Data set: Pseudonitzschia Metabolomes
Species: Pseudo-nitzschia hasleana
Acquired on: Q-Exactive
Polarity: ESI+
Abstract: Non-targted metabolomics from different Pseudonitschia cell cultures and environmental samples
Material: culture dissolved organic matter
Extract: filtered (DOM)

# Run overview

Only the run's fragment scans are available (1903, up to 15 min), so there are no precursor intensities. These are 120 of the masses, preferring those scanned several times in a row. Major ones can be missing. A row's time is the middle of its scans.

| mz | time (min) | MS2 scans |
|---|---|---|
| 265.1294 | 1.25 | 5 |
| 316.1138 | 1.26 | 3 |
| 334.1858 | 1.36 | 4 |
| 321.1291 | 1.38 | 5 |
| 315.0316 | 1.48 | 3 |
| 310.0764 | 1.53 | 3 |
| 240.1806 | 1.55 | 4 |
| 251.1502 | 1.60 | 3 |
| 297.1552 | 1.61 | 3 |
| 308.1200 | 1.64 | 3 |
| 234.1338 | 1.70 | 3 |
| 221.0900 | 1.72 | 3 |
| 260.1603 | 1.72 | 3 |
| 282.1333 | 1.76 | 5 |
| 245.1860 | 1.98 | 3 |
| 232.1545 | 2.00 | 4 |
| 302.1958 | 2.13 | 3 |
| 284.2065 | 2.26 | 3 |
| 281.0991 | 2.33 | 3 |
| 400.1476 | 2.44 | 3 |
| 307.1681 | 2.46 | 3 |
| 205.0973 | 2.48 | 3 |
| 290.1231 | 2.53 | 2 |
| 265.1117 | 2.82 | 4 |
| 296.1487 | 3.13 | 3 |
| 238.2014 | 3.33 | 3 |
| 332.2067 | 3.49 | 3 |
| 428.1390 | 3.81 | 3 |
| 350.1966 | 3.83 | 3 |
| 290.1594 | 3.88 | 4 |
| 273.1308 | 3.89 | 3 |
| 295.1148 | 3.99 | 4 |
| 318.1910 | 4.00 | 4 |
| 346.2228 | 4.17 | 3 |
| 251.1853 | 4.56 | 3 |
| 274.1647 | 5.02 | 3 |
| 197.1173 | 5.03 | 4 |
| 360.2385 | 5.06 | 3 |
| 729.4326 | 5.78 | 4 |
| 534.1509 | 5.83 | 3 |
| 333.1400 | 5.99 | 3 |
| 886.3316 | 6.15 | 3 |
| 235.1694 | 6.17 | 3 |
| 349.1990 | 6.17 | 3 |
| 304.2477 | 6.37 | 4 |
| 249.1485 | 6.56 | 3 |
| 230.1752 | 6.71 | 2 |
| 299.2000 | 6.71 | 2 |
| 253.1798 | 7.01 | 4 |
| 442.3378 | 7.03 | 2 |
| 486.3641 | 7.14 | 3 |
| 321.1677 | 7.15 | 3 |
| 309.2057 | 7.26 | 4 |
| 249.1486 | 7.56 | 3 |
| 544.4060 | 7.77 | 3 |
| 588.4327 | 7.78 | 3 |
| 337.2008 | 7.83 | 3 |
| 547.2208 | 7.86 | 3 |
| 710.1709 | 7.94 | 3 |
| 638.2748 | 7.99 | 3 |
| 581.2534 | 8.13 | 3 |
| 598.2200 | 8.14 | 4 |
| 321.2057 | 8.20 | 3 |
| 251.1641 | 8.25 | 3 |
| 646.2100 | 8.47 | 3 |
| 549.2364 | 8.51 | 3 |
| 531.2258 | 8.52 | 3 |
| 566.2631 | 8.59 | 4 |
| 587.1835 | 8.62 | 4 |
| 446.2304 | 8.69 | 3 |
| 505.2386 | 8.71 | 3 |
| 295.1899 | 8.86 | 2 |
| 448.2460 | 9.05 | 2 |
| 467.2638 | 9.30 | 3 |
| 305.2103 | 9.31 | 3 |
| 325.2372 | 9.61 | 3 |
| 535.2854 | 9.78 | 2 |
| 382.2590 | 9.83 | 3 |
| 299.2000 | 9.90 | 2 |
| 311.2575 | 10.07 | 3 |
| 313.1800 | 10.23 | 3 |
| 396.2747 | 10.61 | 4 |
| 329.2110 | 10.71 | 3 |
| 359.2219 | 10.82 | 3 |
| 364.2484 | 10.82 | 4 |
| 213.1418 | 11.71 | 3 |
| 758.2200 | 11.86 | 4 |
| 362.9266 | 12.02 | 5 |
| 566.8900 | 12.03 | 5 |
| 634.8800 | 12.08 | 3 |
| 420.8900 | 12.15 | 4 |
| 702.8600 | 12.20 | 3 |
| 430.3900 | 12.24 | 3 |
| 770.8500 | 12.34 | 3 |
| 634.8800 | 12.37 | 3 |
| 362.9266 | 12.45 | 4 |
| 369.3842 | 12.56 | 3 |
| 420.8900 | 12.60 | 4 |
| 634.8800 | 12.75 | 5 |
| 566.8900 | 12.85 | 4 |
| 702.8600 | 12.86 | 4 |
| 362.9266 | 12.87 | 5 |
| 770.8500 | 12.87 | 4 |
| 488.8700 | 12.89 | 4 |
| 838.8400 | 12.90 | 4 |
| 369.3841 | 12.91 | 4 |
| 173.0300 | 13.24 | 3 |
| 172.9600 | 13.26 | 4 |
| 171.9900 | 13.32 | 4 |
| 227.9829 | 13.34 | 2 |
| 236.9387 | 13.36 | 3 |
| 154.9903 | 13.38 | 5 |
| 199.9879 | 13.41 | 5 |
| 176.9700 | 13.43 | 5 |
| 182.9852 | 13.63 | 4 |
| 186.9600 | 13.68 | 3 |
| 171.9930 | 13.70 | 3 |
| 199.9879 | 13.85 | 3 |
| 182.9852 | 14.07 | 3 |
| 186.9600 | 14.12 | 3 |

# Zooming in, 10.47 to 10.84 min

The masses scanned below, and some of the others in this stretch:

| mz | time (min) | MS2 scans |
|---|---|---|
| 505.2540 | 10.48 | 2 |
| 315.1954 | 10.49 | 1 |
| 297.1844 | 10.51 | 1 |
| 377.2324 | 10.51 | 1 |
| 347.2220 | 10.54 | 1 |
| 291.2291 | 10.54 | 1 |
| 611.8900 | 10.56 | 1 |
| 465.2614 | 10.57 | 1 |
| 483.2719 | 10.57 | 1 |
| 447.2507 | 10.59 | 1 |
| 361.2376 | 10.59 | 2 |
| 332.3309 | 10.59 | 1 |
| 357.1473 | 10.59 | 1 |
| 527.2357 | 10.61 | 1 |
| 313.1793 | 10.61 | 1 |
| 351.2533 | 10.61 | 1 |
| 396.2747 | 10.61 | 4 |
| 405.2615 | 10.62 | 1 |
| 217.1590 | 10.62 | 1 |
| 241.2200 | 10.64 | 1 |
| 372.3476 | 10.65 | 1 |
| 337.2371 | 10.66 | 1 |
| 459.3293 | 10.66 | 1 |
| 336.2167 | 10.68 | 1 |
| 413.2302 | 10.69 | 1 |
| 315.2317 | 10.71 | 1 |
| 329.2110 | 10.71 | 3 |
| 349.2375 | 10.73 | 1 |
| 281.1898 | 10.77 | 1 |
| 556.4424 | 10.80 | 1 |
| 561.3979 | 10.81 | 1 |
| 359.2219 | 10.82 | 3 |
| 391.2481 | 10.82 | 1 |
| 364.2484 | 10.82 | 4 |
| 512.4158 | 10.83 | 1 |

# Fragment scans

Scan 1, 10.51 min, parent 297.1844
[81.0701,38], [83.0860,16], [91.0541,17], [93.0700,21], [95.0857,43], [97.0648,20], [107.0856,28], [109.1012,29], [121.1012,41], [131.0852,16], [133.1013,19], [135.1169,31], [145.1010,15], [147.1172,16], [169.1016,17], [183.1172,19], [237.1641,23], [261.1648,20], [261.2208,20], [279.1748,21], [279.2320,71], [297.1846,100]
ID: Best ion formula, uncertain: C20H25O2+.
Peak assignments:
  297.1846 C20H25O2+ precursor
  279.1748 C20H23O+ (H2O lost)
  261.1648 C20H21+ (2 H2O lost)
  237.1641 C18H21+ (C2H4O2 lost)
  183.1172 C14H15+
  169.1016 C13H13+
  147.1172 C11H15+
  145.1010 C11H13+
  135.1169 C10H15+
  133.1013 C10H13+
  131.0852 C10H11+
  121.1012 C9H13+
  109.1012 C8H13+
  107.0856 C8H11+
  97.0648 C6H9O+
  95.0857 C7H11+
  93.0700 C7H9+
  91.0541 C7H7+
  83.0860 C6H11+
  81.0701 C6H9+

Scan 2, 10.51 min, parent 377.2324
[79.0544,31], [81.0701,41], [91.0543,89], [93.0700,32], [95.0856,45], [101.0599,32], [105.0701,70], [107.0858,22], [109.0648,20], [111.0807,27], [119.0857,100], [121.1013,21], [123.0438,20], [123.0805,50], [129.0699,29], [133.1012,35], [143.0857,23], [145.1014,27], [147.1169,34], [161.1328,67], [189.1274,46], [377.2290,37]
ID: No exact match. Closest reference: 3-HYDROXY-4-(SUCCIN-2-YL)-CARYOLANE delta-LACTONE, CC12CCC3C(CC3(C)C)C3(C1)OC(=O)CC(C(=O)O)C3CC2 ([M+H]+ 321.2060), shifted by +56.0262 (+C3H4O). Ion C22H33O5+, neutral C22H32O5. The formula is firmer than the structure.
Peak assignments:
  377.2290 C22H33O5+ precursor
  189.1274 C13H17O+
  161.1328 C12H17+
  147.1169 C11H15+
  145.1014 C11H13+
  143.0857 C11H11+
  133.1012 C10H13+
  129.0699 C10H9+
  123.0805 C8H11O+
  121.1013 C9H13+
  119.0857 C9H11+
  111.0807 C7H11O+
  109.0648 C7H9O+
  107.0858 C8H11+
  105.0701 C8H9+
  95.0856 C7H11+
  93.0700 C7H9+
  91.0543 C7H7+
  81.0701 C6H9+
  79.0544 C6H7+

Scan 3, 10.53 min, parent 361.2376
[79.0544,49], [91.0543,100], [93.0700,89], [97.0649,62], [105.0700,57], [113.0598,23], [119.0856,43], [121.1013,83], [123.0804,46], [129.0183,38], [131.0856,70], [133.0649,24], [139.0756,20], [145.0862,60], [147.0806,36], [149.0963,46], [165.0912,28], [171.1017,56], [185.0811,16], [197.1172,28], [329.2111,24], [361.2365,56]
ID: Ion formula C22H33O4+; adduct and structure open.
Peak assignments:
  361.2365 C22H33O4+ precursor
  329.2111 C21H29O3+ (CH4O lost)
  197.1172 C11H17O3+
  185.0811 C9H13O4+
  171.1017 C9H15O3+
  165.0912 C10H13O2+
  149.0963 C10H13O+
  147.0806 C10H11O+
  145.0862 C7H13O3+
  139.0756 C8H11O2+
  133.0649 C9H9O+
  131.0856 C10H11+
  129.0183 C5H5O4+
  123.0804 C8H11O+
  121.1013 C9H13+
  119.0856 C9H11+
  113.0598 C6H9O2+
  105.0700 C8H9+
  97.0649 C6H9O+
  93.0700 C7H9+
  91.0543 C7H7+
  79.0544 C6H7+

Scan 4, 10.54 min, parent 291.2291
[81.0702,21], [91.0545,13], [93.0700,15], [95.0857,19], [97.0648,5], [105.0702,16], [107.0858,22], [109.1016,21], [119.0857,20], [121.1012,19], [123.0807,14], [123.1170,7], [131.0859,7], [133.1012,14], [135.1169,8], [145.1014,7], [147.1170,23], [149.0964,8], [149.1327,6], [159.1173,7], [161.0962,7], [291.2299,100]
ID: Best ion formula, uncertain: C17H32NaO2+. Another ion of the same compound would help confirm this.
Peak assignments:
  291.2299 C17H32NaO2+ precursor
  149.1327 C11H17+
  147.1170 C11H15+
  135.1169 C10H15+
  133.1012 C10H13+
  123.1170 C9H15+
  123.0807 C8H11O+
  121.1012 C9H13+
  119.0857 C9H11+
  109.1016 C8H13+
  107.0858 C8H11+
  105.0702 C8H9+
  97.0648 C6H9O+
  95.0857 C7H11+
  93.0700 C7H9+
  91.0545 C7H7+
  81.0702 C6H9+

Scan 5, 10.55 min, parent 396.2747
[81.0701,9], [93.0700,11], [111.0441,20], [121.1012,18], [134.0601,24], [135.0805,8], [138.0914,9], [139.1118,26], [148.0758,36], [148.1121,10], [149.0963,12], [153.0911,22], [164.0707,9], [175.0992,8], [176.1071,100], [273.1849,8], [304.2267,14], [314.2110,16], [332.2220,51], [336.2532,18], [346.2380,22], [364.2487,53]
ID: Likely formula C22H37NO5 ([M+H]+, ion C22H38NO5+).
Peak assignments:
  364.2487 C21H34NO4+ (CH4O lost)
  346.2380 C21H32NO3+
  336.2532 C20H34NO3+ (C2H4O2 lost)
  332.2220 C20H30NO3+
  314.2110 C20H28NO2+
  304.2267 C19H30NO2+ (C3H8O3 lost)
  176.1071 C11H14NO+
  164.0707 C9H10NO2+
  153.0911 C9H13O2+
  149.0963 C10H13O+
  148.1121 C10H14N+
  148.0758 C9H10NO+
  139.1118 C9H15O+
  138.0914 C8H12NO+
  135.0805 C9H11O+
  134.0601 C8H8NO+
  121.1012 C9H13+
  111.0441 C6H7O2+
  93.0700 C7H9+
  81.0701 C6H9+

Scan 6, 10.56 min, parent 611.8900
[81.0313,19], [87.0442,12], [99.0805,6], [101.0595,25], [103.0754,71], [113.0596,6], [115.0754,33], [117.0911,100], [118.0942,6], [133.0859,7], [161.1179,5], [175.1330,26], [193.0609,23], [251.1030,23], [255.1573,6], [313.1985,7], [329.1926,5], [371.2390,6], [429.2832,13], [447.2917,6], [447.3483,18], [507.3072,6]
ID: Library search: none. No confident formula. Small ions: 161.1179 C8H17O3+, 133.0859 C6H13O3+, 117.0911 C6H13O2+, 115.0754 C6H11O2+, 113.0596 C6H9O2+, 103.0754 C5H11O2+, 101.0595 C5H9O2+, 99.0805 C6H11O+, 87.0442 C4H7O2+.

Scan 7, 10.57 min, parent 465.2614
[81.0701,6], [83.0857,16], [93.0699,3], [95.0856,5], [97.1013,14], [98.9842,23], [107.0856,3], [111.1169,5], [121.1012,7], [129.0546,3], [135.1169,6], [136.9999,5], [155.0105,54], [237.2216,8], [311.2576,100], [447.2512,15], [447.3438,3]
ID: Best ion formula, uncertain: C22H42O8P+. Likely class: Glycerophospholipids.
Peak assignments:
  447.2512 C22H40O7P+ (H2O lost)
  311.2576 C19H35O3+
  237.2216 C16H29O+
  155.0105 C3H8O5P+
  136.9999 C3H6O4P+
  135.1169 C10H15+
  121.1012 C9H13+
  111.1169 C8H15+
  98.9842 H4O4P+
  97.1013 C7H13+
  95.0856 C7H11+
  83.0857 C6H11+
  81.0701 C6H9+

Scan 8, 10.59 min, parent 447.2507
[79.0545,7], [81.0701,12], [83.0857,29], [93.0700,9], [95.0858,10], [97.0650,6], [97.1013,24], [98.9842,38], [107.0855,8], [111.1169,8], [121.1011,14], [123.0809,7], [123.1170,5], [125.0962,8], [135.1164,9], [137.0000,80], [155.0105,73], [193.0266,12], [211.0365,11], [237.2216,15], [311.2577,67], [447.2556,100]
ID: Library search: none. Candidate ion formulas, none certain: C22H40O7P+ 0.43. Small ions: 135.1164 C10H15+, 125.0962 C8H13O+, 123.1170 C9H15+, 123.0809 C8H11O+, 121.1011 C9H13+, 111.1169 C8H15+, 107.0855 C8H11+, 97.1013 C7H13+, 97.0650 C6H9O+, 95.0858 C7H11+, 93.0700 C7H9+, 83.0857 C6H11+, 81.0701 C6H9+, 79.0545 C6H7+.

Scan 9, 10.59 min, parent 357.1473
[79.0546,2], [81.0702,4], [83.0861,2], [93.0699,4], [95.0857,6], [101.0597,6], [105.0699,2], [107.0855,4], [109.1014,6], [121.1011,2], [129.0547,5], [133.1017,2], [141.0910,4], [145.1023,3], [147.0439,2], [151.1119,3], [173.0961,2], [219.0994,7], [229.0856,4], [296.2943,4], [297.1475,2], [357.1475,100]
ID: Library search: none. No confident formula. Small ions: 151.1119 C10H15O+, 141.0910 C8H13O2+, 133.1017 C10H13+, 129.0547 C6H9O3+, 121.1011 C9H13+, 109.1014 C8H13+, 107.0855 C8H11+, 105.0699 C8H9+, 101.0597 C5H9O2+, 95.0857 C7H11+, 93.0699 C7H9+, 83.0861 C6H11+, 81.0702 C6H9+, 79.0546 C6H7+.

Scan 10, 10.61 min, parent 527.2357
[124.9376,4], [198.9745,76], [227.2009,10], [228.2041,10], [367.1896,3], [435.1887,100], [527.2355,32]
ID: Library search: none. Candidate ion formulas, none certain: C26H36N2NaO8+ 0.15; C23H35N4O10+ 0.13; C24H39N4O5S2+ 0.12.

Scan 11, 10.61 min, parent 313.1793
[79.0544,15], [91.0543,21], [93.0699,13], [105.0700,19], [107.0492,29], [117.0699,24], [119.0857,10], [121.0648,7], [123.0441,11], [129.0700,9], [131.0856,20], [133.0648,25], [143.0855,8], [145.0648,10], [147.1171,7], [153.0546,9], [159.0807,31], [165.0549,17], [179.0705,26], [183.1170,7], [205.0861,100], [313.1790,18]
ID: Best ion formula, uncertain: C20H25O3+.
Peak assignments:
  313.1790 C20H25O3+ precursor
  205.0861 C12H13O3+
  183.1170 C14H15+
  179.0705 C10H11O3+
  165.0549 C9H9O3+
  159.0807 C11H11O+
  153.0546 C8H9O3+
  147.1171 C11H15+
  145.0648 C10H9O+
  143.0855 C11H11+
  133.0648 C9H9O+
  131.0856 C10H11+
  129.0700 C10H9+
  123.0441 C7H7O2+
  121.0648 C8H9O+
  119.0857 C9H11+
  117.0699 C9H9+
  107.0492 C7H7O+
  105.0700 C8H9+
  93.0699 C7H9+
  91.0543 C7H7+
  79.0544 C6H7+

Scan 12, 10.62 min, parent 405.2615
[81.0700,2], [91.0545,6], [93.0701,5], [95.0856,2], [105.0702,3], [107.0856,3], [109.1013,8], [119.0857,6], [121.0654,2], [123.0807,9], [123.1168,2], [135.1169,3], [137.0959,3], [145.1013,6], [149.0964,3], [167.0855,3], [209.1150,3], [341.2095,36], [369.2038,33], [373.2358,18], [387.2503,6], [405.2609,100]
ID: Likely formula C22H38O5 ([M+Na]+, ion C22H38NaO5+).
Peak assignments:
  405.2609 C22H38NaO5+ precursor
  387.2503 C22H36NaO4+ (H2O lost)
  373.2358 C21H34NaO4+ (CH4O lost)
  209.1150 C10H18NaO3+
  167.0855 C13H11+
  149.0964 C10H13O+
  145.1013 C11H13+
  137.0959 C9H13O+
  135.1169 C10H15+
  123.1168 C9H15+
  123.0807 C8H11O+
  121.0654 C8H9O+
  119.0857 C9H11+
  109.1013 C8H13+
  107.0856 C8H11+
  105.0702 C8H9+
  95.0856 C7H11+
  93.0701 C7H9+
  91.0545 C7H7+
  81.0700 C6H9+

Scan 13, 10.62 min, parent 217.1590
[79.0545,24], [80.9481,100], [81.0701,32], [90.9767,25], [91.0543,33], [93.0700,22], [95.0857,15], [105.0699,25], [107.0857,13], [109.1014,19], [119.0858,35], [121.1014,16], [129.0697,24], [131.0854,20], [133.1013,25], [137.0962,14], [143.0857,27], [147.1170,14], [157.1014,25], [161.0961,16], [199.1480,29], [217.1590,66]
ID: Ion formula C15H21O+; adduct and structure open.
Peak assignments:
  217.1590 C15H21O+ precursor
  199.1480 C15H19+ (H2O lost)
  161.0961 C11H13O+ (C4H8 lost)
  157.1014 C12H13+ (C3H8O lost)
  147.1170 C11H15+ (C4H6O lost)
  143.0857 C11H11+ (C4H10O lost)
  137.0962 C9H13O+ (C6H8 lost)
  133.1013 C10H13+ (C5H8O lost)
  131.0854 C10H11+ (C5H10O lost)
  129.0697 C10H9+ (C5H12O lost)
  121.1014 C9H13+ (C6H8O lost)
  119.0858 C9H11+ (C6H10O lost)
  109.1014 C8H13+
  107.0857 C8H11+
  105.0699 C8H9+
  95.0857 C7H11+
  93.0700 C7H9+
  91.0543 C7H7+
  81.0701 C6H9+
  79.0545 C6H7+

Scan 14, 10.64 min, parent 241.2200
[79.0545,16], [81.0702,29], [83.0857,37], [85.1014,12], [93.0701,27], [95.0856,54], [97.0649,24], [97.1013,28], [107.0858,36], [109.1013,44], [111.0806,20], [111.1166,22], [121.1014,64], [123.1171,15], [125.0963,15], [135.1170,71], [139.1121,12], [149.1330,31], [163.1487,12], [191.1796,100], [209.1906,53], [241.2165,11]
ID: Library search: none. No confident formula.

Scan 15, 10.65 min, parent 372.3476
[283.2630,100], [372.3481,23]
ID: Tentatively 2-hexadecanoyloxyethyl-(2-hydroxyethyl)-dimethylazanium, CCCCCCCCCCCCCCCC(=O)OCC[N+](C)(C)CCO or a related isomer (C22H46NO3, [M]+).
Peak assignments:
  372.3481 C22H46NO3+ precursor
  283.2630 C18H35O2+ (C4H11NO lost)

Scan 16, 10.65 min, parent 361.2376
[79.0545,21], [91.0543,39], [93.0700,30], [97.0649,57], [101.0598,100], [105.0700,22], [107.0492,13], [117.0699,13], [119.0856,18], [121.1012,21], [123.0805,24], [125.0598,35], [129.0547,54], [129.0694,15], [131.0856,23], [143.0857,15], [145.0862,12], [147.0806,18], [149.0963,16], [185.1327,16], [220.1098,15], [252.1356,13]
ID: Likely formula C22H32O4 ([M+H]+, ion C22H33O4+).
Peak assignments:
  252.1356 C14H20O4+•
  220.1098 C13H16O3+•
  185.1327 C14H17+
  149.0963 C10H13O+
  147.0806 C10H11O+
  145.0862 C7H13O3+
  143.0857 C11H11+
  131.0856 C10H11+
  129.0694 C10H9+
  129.0547 C6H9O3+
  125.0598 C7H9O2+
  123.0805 C8H11O+
  121.1012 C9H13+
  119.0856 C9H11+
  117.0699 C9H9+
  107.0492 C7H7O+
  105.0700 C8H9+
  101.0598 C5H9O2+
  97.0649 C6H9O+
  93.0700 C7H9+
  91.0543 C7H7+
  79.0545 C6H7+

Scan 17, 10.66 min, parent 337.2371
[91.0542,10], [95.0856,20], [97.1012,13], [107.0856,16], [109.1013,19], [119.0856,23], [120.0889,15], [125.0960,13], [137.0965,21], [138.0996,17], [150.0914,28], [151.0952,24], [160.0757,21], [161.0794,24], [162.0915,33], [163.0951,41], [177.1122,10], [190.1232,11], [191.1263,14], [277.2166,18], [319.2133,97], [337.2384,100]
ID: Best ion formula, uncertain: C20H33O4+.

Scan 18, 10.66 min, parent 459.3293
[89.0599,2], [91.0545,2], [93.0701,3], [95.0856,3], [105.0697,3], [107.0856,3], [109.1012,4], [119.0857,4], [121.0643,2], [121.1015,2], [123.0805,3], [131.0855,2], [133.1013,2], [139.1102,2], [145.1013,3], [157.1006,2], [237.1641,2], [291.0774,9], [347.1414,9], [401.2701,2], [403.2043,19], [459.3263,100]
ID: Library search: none. No confident formula. Small ions: 145.1013 C11H13+, 133.1013 C10H13+, 131.0855 C10H11+, 123.0805 C8H11O+, 121.1015 C9H13+, 119.0857 C9H11+, 109.1012 C8H13+, 107.0856 C8H11+, 105.0697 C8H9+, 95.0856 C7H11+, 93.0701 C7H9+, 91.0545 C7H7+, 89.0599 C4H9O2+.

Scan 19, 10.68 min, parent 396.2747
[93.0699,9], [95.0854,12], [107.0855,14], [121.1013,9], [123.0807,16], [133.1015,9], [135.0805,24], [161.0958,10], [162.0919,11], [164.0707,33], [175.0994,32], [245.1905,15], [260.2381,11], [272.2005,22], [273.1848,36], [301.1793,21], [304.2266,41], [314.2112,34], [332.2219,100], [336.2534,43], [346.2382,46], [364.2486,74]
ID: Likely formula C22H37NO5 ([M+H]+, ion C22H38NO5+).
Peak assignments:
  364.2486 C21H34NO4+ (CH4O lost)
  346.2382 C21H32NO3+
  336.2534 C20H34NO3+ (C2H4O2 lost)
  332.2219 C20H30NO3+
  314.2112 C20H28NO2+
  304.2266 C19H30NO2+ (C3H8O3 lost)
  301.1793 C19H25O3+
  260.2381 C18H30N+
  245.1905 C17H25O+
  175.0994 C11H13NO+•
  164.0707 C9H10NO2+
  162.0919 C10H12NO+
  161.0958 C11H13O+
  135.0805 C9H11O+
  133.1015 C10H13+
  123.0807 C8H11O+
  121.1013 C9H13+
  107.0855 C8H11+
  95.0854 C7H11+
  93.0699 C7H9+

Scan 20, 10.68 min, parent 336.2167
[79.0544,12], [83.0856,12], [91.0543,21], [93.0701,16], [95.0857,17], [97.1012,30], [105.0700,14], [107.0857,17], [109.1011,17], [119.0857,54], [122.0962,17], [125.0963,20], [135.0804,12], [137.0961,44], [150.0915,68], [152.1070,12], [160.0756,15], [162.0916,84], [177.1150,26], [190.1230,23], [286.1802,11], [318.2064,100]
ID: Likely formula C19H29NO4 ([M+H]+, ion C19H30NO4+).
Peak assignments:
  318.2064 C19H28NO3+ (H2O lost)
  286.1802 C18H24NO2+
  190.1230 C12H16NO+
  162.0916 C10H12NO+
  160.0756 C10H10NO+
  152.1070 C9H14NO+
  150.0915 C9H12NO+
  137.0961 C9H13O+
  135.0804 C9H11O+
  125.0963 C8H13O+
  122.0962 C8H12N+
  119.0857 C9H11+
  109.1011 C8H13+
  107.0857 C8H11+
  105.0700 C8H9+
  97.1012 C7H13+
  95.0857 C7H11+
  93.0701 C7H9+
  91.0543 C7H7+
  83.0856 C6H11+
  79.0544 C6H7+

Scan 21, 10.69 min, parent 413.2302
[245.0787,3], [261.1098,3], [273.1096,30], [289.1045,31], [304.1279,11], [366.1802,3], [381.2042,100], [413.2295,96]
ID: Likely formula C23H34O5 ([M+Na]+, ion C23H34NaO5+).
Peak assignments:
  413.2295 C23H34NaO5+ precursor
  381.2042 C22H30NaO4+ (CH4O lost)
  304.1279 C15H21NaO5+•
  289.1045 C14H18NaO5+
  273.1096 C14H18NaO4+

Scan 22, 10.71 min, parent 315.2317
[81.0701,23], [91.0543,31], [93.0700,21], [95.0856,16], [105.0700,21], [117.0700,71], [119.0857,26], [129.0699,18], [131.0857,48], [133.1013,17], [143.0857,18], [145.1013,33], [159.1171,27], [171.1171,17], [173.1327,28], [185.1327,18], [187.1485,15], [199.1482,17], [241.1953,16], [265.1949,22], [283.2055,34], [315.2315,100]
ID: A weak lead: FA 20:5;O methyl ester, C21H32O3, [M+H-H2O]+.
Peak assignments:
  315.2315 C21H31O2+ precursor
  283.2055 C20H27O+ (CH4O lost)
  265.1949 C20H25+
  241.1953 C18H25+ (C3H6O2 lost)
  199.1482 C15H19+
  187.1485 C14H19+
  185.1327 C14H17+
  173.1327 C13H17+
  171.1171 C13H15+
  159.1171 C12H15+
  145.1013 C11H13+
  143.0857 C11H11+
  133.1013 C10H13+
  131.0857 C10H11+
  129.0699 C10H9+
  119.0857 C9H11+
  117.0700 C9H9+
  105.0700 C8H9+
  95.0856 C7H11+
  93.0700 C7H9+
  91.0543 C7H7+
  81.0701 C6H9+

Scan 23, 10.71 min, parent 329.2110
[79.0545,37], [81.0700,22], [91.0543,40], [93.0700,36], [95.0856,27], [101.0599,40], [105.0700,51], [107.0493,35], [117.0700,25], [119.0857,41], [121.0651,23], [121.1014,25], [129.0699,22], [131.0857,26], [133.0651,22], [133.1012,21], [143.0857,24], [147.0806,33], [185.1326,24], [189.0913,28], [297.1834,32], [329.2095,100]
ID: Ion formula C21H29O3+; adduct and structure open.
Peak assignments:
  329.2095 C21H29O3+ precursor
  189.0913 C12H13O2+
  185.1326 C14H17+
  147.0806 C10H11O+
  143.0857 C11H11+
  133.1012 C10H13+
  133.0651 C9H9O+
  131.0857 C10H11+
  129.0699 C10H9+
  121.1014 C9H13+
  121.0651 C8H9O+
  119.0857 C9H11+
  117.0700 C9H9+
  107.0493 C7H7O+
  105.0700 C8H9+
  101.0599 C5H9O2+
  95.0856 C7H11+
  93.0700 C7H9+
  91.0543 C7H7+
  81.0700 C6H9+
  79.0545 C6H7+

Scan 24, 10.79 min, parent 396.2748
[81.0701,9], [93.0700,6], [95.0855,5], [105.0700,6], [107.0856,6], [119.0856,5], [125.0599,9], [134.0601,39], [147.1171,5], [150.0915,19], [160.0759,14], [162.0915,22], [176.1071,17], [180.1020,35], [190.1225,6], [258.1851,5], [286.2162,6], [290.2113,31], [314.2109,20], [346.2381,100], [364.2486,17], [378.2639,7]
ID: Likely formula C22H37NO5 ([M+H]+, ion C22H38NO5+).
Peak assignments:
  378.2639 C22H36NO4+ (H2O lost)
  364.2486 C21H34NO4+ (CH4O lost)
  346.2381 C21H32NO3+
  314.2109 C20H28NO2+
  290.2113 C18H28NO2+
  286.2162 C19H28NO+
  190.1225 C12H16NO+
  180.1020 C10H14NO2+
  176.1071 C11H14NO+
  162.0915 C10H12NO+
  160.0759 C10H10NO+
  150.0915 C9H12NO+
  147.1171 C11H15+
  134.0601 C8H8NO+
  125.0599 C7H9O2+
  119.0856 C9H11+
  107.0856 C8H11+
  105.0700 C8H9+
  95.0855 C7H11+
  93.0700 C7H9+
  81.0701 C6H9+

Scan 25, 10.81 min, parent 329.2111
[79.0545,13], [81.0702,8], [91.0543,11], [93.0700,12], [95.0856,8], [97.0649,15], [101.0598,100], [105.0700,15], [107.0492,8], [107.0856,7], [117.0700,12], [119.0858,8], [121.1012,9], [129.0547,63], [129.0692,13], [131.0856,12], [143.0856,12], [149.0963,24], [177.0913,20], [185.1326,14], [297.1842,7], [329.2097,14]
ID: Ion formula C21H29O3+; adduct and structure open.
Peak assignments:
  329.2097 C21H29O3+ precursor
  297.1842 C20H25O2+ (CH4O lost)
  185.1326 C14H17+
  177.0913 C11H13O2+
  149.0963 C10H13O+
  143.0856 C11H11+
  131.0856 C10H11+
  129.0692 C10H9+
  129.0547 C6H9O3+
  121.1012 C9H13+
  119.0858 C9H11+
  117.0700 C9H9+
  107.0856 C8H11+
  107.0492 C7H7O+
  105.0700 C8H9+
  101.0598 C5H9O2+
  97.0649 C6H9O+
  95.0856 C7H11+
  93.0700 C7H9+
  91.0543 C7H7+
  81.0702 C6H9+
  79.0545 C6H7+

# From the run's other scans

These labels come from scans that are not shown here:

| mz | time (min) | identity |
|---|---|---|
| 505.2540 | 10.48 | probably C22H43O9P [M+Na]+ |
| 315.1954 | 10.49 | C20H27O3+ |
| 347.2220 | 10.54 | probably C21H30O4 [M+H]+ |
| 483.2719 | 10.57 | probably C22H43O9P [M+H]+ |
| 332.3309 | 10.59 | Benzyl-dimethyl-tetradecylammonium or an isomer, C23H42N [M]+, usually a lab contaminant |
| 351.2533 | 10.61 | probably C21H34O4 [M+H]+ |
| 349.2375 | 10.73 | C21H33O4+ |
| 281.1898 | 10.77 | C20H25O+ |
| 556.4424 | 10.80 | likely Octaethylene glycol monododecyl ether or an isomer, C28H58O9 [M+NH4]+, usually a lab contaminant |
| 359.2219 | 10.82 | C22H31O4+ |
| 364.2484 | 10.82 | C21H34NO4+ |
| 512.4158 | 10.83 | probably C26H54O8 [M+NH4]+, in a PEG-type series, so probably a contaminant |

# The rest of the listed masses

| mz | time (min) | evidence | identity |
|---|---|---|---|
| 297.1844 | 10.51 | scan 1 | tentatively C20H25O2+ |
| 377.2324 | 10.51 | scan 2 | probably C22H32O5 [M+H]+ |
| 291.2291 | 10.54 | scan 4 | tentatively C17H32NaO2+ |
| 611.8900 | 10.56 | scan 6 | unknown |
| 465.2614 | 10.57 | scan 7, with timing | probably [M+H-H2O]+ of the molecule that gives 483.2719 (C22H43O9P) |
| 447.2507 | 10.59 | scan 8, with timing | probably [M+H-2H2O]+ of the molecule that gives 483.2719 (C22H43O9P) |
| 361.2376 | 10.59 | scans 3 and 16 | probably C22H32O4 [M+H]+ |
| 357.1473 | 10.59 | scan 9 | unknown |
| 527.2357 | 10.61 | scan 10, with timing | probably [M+2Na-H]+ of the molecule that gives 483.2719 (C22H43O9P) |
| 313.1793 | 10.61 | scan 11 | tentatively C20H25O3+ |
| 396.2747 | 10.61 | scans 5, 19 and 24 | probably C22H37NO5 [M+H]+ |
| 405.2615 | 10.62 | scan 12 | probably C22H38O5 [M+Na]+ |
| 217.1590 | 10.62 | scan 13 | C15H21O+ |
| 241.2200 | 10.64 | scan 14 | unknown |
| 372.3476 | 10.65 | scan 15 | tentatively 2-hexadecanoyloxyethyl-(2-hydroxyethyl)-dimethylazanium or an isomer, C22H46NO3 [M]+ |
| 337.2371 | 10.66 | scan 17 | tentatively C20H33O4+ |
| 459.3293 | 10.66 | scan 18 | unknown |
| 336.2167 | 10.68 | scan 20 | probably C19H29NO4 [M+H]+ |
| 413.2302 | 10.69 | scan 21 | probably C23H34O5 [M+Na]+ |
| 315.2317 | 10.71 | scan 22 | tentatively FA 20:5;O methyl ester, C21H32O3 [M+H-H2O]+ |
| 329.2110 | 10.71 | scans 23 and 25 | C21H29O3+ |
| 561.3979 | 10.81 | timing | probably [M+Na]+ of the molecule that gives 556.4424 (likely Octaethylene glycol monododecyl ether or an isomer), usually a lab contaminant |
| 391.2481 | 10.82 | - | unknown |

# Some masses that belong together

- At 10.57 min, 4 masses probably come from one molecule, C22H43O9P: 483.2719 [M+H]+, 465.2614 [M+H-H2O]+, 447.2507 [M+H-2H2O]+ and 527.2357 [M+2Na-H]+.
- At 10.80 min, 2 masses probably come from one molecule, likely Octaethylene glycol monododecyl ether or an isomer (C28H58O9), usually a lab contaminant: 556.4424 [M+NH4]+ and 561.3979 [M+Na]+.